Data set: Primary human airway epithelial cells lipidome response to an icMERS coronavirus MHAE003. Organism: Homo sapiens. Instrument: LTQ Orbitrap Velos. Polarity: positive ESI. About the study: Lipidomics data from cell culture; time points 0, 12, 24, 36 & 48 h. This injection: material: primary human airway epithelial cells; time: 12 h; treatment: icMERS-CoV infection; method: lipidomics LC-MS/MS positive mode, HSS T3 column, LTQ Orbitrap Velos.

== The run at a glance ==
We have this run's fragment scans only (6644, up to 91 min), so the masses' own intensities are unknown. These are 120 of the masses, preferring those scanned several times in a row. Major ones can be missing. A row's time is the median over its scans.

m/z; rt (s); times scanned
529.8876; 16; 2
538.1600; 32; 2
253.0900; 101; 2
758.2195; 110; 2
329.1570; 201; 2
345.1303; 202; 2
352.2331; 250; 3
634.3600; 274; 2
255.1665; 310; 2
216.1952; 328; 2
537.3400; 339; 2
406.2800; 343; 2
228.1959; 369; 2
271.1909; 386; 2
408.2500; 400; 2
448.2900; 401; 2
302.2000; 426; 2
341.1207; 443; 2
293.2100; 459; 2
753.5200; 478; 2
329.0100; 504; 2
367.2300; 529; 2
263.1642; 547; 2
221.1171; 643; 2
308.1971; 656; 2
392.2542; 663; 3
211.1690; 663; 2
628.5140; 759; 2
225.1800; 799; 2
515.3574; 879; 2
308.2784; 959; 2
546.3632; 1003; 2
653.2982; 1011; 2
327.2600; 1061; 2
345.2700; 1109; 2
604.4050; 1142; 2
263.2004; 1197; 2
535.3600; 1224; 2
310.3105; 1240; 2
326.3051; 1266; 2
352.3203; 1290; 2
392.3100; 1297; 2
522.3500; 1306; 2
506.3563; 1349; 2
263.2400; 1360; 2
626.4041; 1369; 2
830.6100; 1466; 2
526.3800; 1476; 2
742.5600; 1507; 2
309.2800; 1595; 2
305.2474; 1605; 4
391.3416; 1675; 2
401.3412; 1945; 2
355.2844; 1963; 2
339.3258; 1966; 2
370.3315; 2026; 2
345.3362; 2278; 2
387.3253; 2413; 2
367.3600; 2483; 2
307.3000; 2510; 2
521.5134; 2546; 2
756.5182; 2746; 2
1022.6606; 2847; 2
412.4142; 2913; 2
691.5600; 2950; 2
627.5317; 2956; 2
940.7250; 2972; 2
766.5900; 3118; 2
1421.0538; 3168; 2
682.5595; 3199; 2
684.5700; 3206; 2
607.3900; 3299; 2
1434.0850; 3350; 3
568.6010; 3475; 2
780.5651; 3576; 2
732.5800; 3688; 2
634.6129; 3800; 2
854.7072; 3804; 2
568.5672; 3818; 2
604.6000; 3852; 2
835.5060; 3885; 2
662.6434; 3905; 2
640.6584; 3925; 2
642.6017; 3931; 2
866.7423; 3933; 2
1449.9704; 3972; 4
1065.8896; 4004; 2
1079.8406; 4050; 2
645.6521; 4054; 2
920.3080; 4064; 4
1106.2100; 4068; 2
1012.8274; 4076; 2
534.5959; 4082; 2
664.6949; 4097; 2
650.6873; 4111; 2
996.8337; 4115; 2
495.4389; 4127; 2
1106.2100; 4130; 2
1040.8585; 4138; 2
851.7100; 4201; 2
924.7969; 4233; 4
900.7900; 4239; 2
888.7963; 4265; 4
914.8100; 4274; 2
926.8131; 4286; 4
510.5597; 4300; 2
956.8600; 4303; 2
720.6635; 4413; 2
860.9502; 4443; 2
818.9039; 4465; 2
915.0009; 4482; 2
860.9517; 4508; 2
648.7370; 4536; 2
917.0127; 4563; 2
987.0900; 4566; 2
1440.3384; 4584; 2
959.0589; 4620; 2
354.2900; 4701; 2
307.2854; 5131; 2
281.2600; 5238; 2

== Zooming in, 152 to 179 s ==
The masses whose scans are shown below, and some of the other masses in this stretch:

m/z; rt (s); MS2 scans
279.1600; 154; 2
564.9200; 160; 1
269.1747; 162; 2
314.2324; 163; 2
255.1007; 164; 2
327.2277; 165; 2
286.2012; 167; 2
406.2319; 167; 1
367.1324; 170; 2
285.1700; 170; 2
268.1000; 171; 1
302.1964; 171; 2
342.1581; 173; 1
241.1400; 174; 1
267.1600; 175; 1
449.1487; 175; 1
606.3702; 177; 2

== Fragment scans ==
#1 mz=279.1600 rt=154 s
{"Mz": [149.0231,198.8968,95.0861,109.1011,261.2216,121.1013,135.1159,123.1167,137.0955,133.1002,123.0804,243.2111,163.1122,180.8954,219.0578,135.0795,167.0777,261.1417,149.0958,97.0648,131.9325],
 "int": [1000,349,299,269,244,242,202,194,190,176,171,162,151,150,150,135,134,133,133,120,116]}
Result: C16H23O4+; most likely C16H22O4 as [M+H]+. No structure assigned. Class: Benzene and substituted derivatives.
Possible structures for C16H22O4 [M+H]+ (probability):
- Dibutyl phthalate, CCCCOC(=O)c1ccccc1C(=O)OCCCC 0.12
- Diisobutyl phthalate, CC(C)COC(=O)c1ccccc1C(=O)OCC(C)C 0.09
- Octyl hydrogen phthalate, CCCCCCCCOC(=O)c1ccccc1C(=O)O 0.05
- none of these 0.74
Fragment ions:
- m/z 95.0861 C7H11+
- m/z 97.0648 C6H9O+
- m/z 109.1011 C8H13+
- m/z 121.1013 C9H13+
- m/z 123.0804 C8H11O+
- m/z 123.1167 C9H15+
- m/z 133.1002 C10H13+
- m/z 135.0795 C9H11O+
- m/z 135.1159 C10H15+
- m/z 137.0955 C9H13O+
- m/z 149.0231 C8H5O3+
- m/z 149.0958 C10H13O+
- m/z 163.1122 C11H15O+

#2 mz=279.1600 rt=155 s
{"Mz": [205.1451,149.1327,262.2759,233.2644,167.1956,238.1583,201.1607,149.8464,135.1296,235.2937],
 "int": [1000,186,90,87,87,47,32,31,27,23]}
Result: Tentative composition C16H23O4+. A better scan would help confirm this.

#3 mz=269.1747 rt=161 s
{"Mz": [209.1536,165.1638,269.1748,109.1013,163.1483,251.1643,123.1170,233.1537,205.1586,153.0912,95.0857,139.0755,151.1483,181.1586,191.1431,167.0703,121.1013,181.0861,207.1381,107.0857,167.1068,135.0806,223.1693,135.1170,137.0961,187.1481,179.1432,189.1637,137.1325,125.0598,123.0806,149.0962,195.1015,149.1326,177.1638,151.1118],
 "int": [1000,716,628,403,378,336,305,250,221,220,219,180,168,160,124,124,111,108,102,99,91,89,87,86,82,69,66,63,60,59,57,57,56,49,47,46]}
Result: Ion formula C15H25O4+; adduct and structure open.
Fragment ions:
- m/z 95.0857 C7H11+
- m/z 107.0857 C8H11+
- m/z 109.1013 C8H13+
- m/z 121.1013 C9H13+
- m/z 123.0806 C8H11O+
- m/z 123.1170 C9H15+
- m/z 125.0598 C7H9O2+
- m/z 135.0806 C9H11O+
- m/z 135.1170 C10H15+
- m/z 137.0961 C9H13O+
- m/z 137.1325 C10H17+
- m/z 139.0755 C8H11O2+
- m/z 149.0962 C10H13O+
- m/z 149.1326 C11H17+
- m/z 151.1118 C10H15O+
- m/z 151.1483 C11H19+
- m/z 153.0912 C9H13O2+
- m/z 163.1483 C12H19+
- m/z 165.1638 C12H21+
- m/z 167.0703 C9H11O3+
- m/z 167.1068 C10H15O2+
- m/z 177.1638 C13H21+ (C2H4O4 lost)
- m/z 179.1432 C12H19O+ (C3H6O3 lost)
- m/z 181.0861 C10H13O3+ (C5H12O lost)
- m/z 181.1586 C12H21O+ (C3H4O3 lost)
- m/z 187.1481 C14H19+
- m/z 189.1637 C14H21+ (CH4O4 lost)
- m/z 191.1431 C13H19O+ (C2H6O3 lost)
- m/z 195.1015 C11H15O3+ (C4H10O lost)
- m/z 205.1586 C14H21O+ (CH2O2 + H2O lost)
- m/z 207.1381 C13H19O2+ (C2H6O2 lost)
- m/z 209.1536 C13H21O2+ (C2H4O2 lost)
- m/z 223.1693 C14H23O2+ (CH2O2 lost)
- m/z 233.1537 C15H21O2+ (2 H2O lost)
- m/z 251.1643 C15H23O3+ (H2O lost)
- m/z 269.1748 precursor

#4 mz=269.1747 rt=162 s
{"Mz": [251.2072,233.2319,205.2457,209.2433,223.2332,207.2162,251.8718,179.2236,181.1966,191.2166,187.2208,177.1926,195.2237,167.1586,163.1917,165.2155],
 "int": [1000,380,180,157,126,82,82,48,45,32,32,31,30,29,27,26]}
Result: Ion formula C15H25O4+; adduct and structure open. A better scan would help confirm this. Some main peaks are unassigned, so the spectrum may be mixed.

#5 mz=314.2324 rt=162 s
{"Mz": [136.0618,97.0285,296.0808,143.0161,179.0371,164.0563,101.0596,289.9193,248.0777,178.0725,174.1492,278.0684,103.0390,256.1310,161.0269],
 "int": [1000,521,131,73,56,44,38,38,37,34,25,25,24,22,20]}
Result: Tentative composition C17H32NO4+. A better scan would help confirm this.

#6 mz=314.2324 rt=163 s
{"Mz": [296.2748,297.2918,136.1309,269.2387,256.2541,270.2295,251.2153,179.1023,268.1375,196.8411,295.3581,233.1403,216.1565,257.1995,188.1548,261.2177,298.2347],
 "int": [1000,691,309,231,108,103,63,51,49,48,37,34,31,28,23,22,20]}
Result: Tentative composition C17H32NO4+. A better scan would help confirm this. Some main peaks are unassigned, so the spectrum may be mixed.

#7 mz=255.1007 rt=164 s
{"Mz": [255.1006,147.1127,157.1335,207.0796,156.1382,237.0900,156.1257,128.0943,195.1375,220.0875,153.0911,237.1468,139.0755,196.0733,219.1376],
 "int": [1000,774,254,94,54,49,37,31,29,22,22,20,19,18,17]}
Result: C8H19N2O5S+; most likely C8H18N2O5S as [M+H]+. No structure assigned.
Possible structures for C8H18N2O5S [M+H]+ (probability):
- O=S(=O)(O)CC[N+]1([O-])CCN(CCO)CC1 (in silico) 0.21
- none of these 0.79
Fragment ions:
- m/z 147.1127 C6H15N2O2+
- m/z 157.1335 C8H17N2O+ (H2O4S lost)
- m/z 207.0796 C7H15N2O3S+ (CH4O2 lost)
- m/z 237.0900 C8H17N2O4S+ (H2O lost)
- m/z 255.1006 precursor

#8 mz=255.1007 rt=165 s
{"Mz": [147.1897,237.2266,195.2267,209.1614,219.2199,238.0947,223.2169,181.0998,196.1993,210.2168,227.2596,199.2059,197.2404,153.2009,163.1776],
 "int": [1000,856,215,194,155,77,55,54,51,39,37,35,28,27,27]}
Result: Tentative composition C8H19N2O5S+. A better scan would help confirm this. Some main peaks are unassigned, so the spectrum may be mixed.

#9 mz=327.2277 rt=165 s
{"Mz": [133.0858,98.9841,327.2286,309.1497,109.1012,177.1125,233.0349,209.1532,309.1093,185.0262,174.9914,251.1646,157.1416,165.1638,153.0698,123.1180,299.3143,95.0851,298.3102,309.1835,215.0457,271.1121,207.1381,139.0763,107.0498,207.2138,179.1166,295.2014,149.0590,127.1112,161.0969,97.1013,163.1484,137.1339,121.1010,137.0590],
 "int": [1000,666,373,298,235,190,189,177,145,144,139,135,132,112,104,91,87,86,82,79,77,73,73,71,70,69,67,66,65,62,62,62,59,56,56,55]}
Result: Tentative composition C17H31N2O4+. Another ion of the same compound would help confirm this.
Fragment ions:
- m/z 95.0851 C7H11+
- m/z 97.1013 C7H13+
- m/z 107.0498 C7H7O+
- m/z 109.1012 C8H13+
- m/z 121.1010 C9H13+
- m/z 127.1112 C8H15O+
- m/z 137.0590 C8H9O2+
- m/z 139.0763 C8H11O2+
- m/z 149.0590 C9H9O2+
- m/z 153.0698 C12H9+
- m/z 161.0969 C11H13O+
- m/z 163.1484 C12H19+
- m/z 165.1638 C12H21+
- m/z 207.1381 C13H19O2+
- m/z 209.1532 C13H21O2+
- m/z 251.1646 C15H23O3+ (C2H8N2O lost)
- m/z 295.2014 C16H27N2O3+ (CH4O lost)
- m/z 327.2286 precursor

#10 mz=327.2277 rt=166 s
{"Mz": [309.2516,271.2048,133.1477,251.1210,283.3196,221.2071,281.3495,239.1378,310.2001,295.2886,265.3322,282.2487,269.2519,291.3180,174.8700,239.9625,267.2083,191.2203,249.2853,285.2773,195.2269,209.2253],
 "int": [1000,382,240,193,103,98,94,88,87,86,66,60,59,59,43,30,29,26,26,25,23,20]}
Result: Tentative composition C17H31N2O4+. Another ion of the same compound would help confirm this. Some main peaks are unassigned, so the spectrum may be mixed.

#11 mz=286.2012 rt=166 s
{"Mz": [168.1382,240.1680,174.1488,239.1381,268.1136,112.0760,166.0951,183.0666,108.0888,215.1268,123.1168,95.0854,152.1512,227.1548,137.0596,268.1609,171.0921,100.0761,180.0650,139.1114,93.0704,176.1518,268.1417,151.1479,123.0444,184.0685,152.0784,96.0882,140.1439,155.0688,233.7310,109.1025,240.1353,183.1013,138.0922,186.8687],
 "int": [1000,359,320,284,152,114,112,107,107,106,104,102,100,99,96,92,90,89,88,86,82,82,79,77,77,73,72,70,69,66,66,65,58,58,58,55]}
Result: Ion formula C15H28NO4+; adduct and structure open.
Fragment ions:
- m/z 93.0704 C7H9+
- m/z 95.0854 C7H11+
- m/z 100.0761 C5H10NO+
- m/z 112.0760 C6H10NO+
- m/z 123.0444 C7H7O2+
- m/z 123.1168 C9H15+
- m/z 137.0596 C8H9O2+
- m/z 138.0922 C8H12NO+
- m/z 139.1114 C9H15O+
- m/z 140.1439 C9H18N+
- m/z 151.1479 C11H19+
- m/z 168.1382 C10H18NO+
- m/z 174.1488 C9H20NO2+
- m/z 183.1013 C10H15O3+
- m/z 215.1268 C11H19O4+ (C4H9N lost)

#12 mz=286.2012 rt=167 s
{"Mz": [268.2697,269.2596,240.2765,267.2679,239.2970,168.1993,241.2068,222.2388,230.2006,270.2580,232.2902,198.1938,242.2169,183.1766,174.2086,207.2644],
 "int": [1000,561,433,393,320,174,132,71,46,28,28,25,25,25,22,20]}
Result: Ion formula C15H28NO4+; adduct and structure open. A better scan would help confirm this. Some main peaks are unassigned, so the spectrum may be mixed.

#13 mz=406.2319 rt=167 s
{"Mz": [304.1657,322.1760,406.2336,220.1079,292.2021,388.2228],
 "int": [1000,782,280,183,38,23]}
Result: Ranked ion formulas (unconfirmed): C21H32N3O5+ 0.56. The first would be C21H31N3O5 as [M+H]+. Under C21H32N3O5+: assigned product ions: 322.1760 C16H24N3O4+, 304.1657 C16H22N3O3+, 220.1079 C11H14N3O2+.

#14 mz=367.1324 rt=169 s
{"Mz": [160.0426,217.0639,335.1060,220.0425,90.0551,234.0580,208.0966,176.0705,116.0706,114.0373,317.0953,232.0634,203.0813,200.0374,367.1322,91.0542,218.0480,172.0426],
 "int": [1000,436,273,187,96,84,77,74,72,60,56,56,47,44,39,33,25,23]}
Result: [M+H]+ of C17H22N2O5S, probably COC(=O)C(NC(=O)Cc1ccccc1)C1NC(C(=O)O)C(C)(C)S1. Class: Carboxylic acids and derivatives.
Possible structures for C17H22N2O5S [M+H]+ (probability):
- COC(=O)C(NC(=O)Cc1ccccc1)C1NC(C(=O)O)C(C)(C)S1 0.72
- none of these 0.28
Fragment ions:
- m/z 90.0551 C3H8NO2+
- m/z 114.0373 C5H8NS+
- m/z 116.0706 C5H10NO2+
- m/z 160.0426 C6H10NO2S+ from *C1NC(C(=O)O)C(C)(C)S1
- m/z 176.0705 C10H10NO2+
- m/z 200.0374 C8H10NO3S+
- m/z 203.0813 C11H11N2O2+
- m/z 208.0966 C11H14NO3+ from *C(NC(=O)Cc1ccccc1)C(=O)OC
- m/z 220.0425 C11H10NO2S+
- m/z 232.0634 C9H14NO4S+ from *C(C(=O)OC)C1NC(C(=O)O)C(C)(C)S1
- m/z 234.0580 C12H12NO2S+
- m/z 317.0953 C16H17N2O3S+
- m/z 335.1060 C16H19N2O4S+ (CH4O lost)
- m/z 367.1322 precursor

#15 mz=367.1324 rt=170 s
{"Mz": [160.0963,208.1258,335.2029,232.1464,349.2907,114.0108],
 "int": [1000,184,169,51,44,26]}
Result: [M+H]+ of C17H22N2O5S; best candidate, uncertain: COC(=O)C(NC(=O)Cc1ccccc1)C1NC(C(=O)O)C(C)(C)S1. A better scan would help confirm this.
Possible structures for C17H22N2O5S [M+H]+ (probability):
- COC(=O)C(NC(=O)Cc1ccccc1)C1NC(C(=O)O)C(C)(C)S1 0.67
- none of these 0.33
Fragment ions:
- m/z 160.0963 C7H14NO3+
- m/z 208.1258 C16H16+•

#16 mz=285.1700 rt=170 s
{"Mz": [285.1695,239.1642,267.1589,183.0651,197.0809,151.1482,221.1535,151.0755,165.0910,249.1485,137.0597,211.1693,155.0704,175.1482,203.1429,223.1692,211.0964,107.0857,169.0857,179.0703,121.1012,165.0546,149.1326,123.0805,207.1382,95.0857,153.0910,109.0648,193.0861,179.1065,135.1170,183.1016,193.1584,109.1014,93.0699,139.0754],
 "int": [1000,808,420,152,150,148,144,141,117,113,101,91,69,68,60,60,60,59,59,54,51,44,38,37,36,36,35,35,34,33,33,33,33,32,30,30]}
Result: C15H25O5+; most likely C15H24O5 as [M+H]+. No structure assigned.
Fragment ions:
- m/z 95.0857 C7H11+
- m/z 107.0857 C8H11+
- m/z 109.0648 C7H9O+
- m/z 121.1012 C9H13+
- m/z 123.0805 C8H11O+
- m/z 135.1170 C10H15+
- m/z 137.0597 C8H9O2+
- m/z 149.1326 C11H17+
- m/z 151.0755 C9H11O2+
- m/z 151.1482 C11H19+
- m/z 153.0910 C9H13O2+
- m/z 155.0704 C8H11O3+
- m/z 165.0910 C10H13O2+
- m/z 169.0857 C9H13O3+
- m/z 175.1482 C13H19+
- m/z 179.1065 C11H15O2+
- m/z 183.0651 C9H11O4+
- m/z 183.1016 C10H15O3+
- m/z 193.1584 C13H21O+ (C2H4O4 lost)
- m/z 197.0809 C10H13O4+ (C5H12O lost)
- m/z 203.1429 C14H19O+
- m/z 207.1382 C13H19O2+ (C2H6O3 lost)
- m/z 211.0964 C11H15O4+ (C4H10O lost)
- m/z 211.1693 C13H23O2+ (C2H2O3 lost)
- m/z 221.1535 C14H21O2+ (CH2O2 + H2O lost)
- m/z 223.1692 C14H23O2+ (CH2O3 lost)
- m/z 239.1642 C14H23O3+ (CH2O2 lost)
- m/z 249.1485 C15H21O3+ (2 H2O lost)
- m/z 267.1589 C15H23O4+ (H2O lost)
- m/z 285.1695 precursor

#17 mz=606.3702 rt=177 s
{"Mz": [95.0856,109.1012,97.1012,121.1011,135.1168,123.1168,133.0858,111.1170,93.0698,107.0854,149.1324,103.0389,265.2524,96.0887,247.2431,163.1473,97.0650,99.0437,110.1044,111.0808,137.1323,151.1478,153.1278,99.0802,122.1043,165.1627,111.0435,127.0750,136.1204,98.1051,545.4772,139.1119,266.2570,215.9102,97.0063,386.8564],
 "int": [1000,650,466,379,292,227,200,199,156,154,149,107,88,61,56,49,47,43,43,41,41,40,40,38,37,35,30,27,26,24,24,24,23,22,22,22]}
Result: Small ions: 149.1324 C11H17+, 135.1168 C10H15+, 123.1168 C9H15+, 121.1011 C9H13+, 111.1170 C8H15+, 109.1012 C8H13+, 107.0854 C8H11+, 103.0389 C4H7O3+, 97.1012 C7H13+, 95.0856 C7H11+, 93.0698 C7H9+.

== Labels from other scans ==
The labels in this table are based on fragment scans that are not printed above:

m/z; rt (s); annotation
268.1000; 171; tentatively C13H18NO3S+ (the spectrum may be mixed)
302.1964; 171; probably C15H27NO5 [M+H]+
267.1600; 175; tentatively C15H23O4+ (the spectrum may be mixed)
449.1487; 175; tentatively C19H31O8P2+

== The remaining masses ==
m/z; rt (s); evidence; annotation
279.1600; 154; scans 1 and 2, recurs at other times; probably C16H22O4 [M+H]+ (perhaps background, or a peak's tail)
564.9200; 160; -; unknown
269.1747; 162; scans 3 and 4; C15H25O4+
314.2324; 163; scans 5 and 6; tentatively C17H32NO4+
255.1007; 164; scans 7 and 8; probably C8H18N2O5S [M+H]+
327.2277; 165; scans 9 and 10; tentatively C17H31N2O4+
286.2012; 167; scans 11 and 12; C15H28NO4+
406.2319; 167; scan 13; unknown
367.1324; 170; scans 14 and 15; likely COC(=O)C(NC(=O)Cc1ccccc1)C1NC(C(=O)O)C(C)(C)S1, C17H22N2O5S [M+H]+
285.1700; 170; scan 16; probably C15H24O5 [M+H]+
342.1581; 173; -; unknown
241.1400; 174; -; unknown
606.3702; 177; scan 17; unknown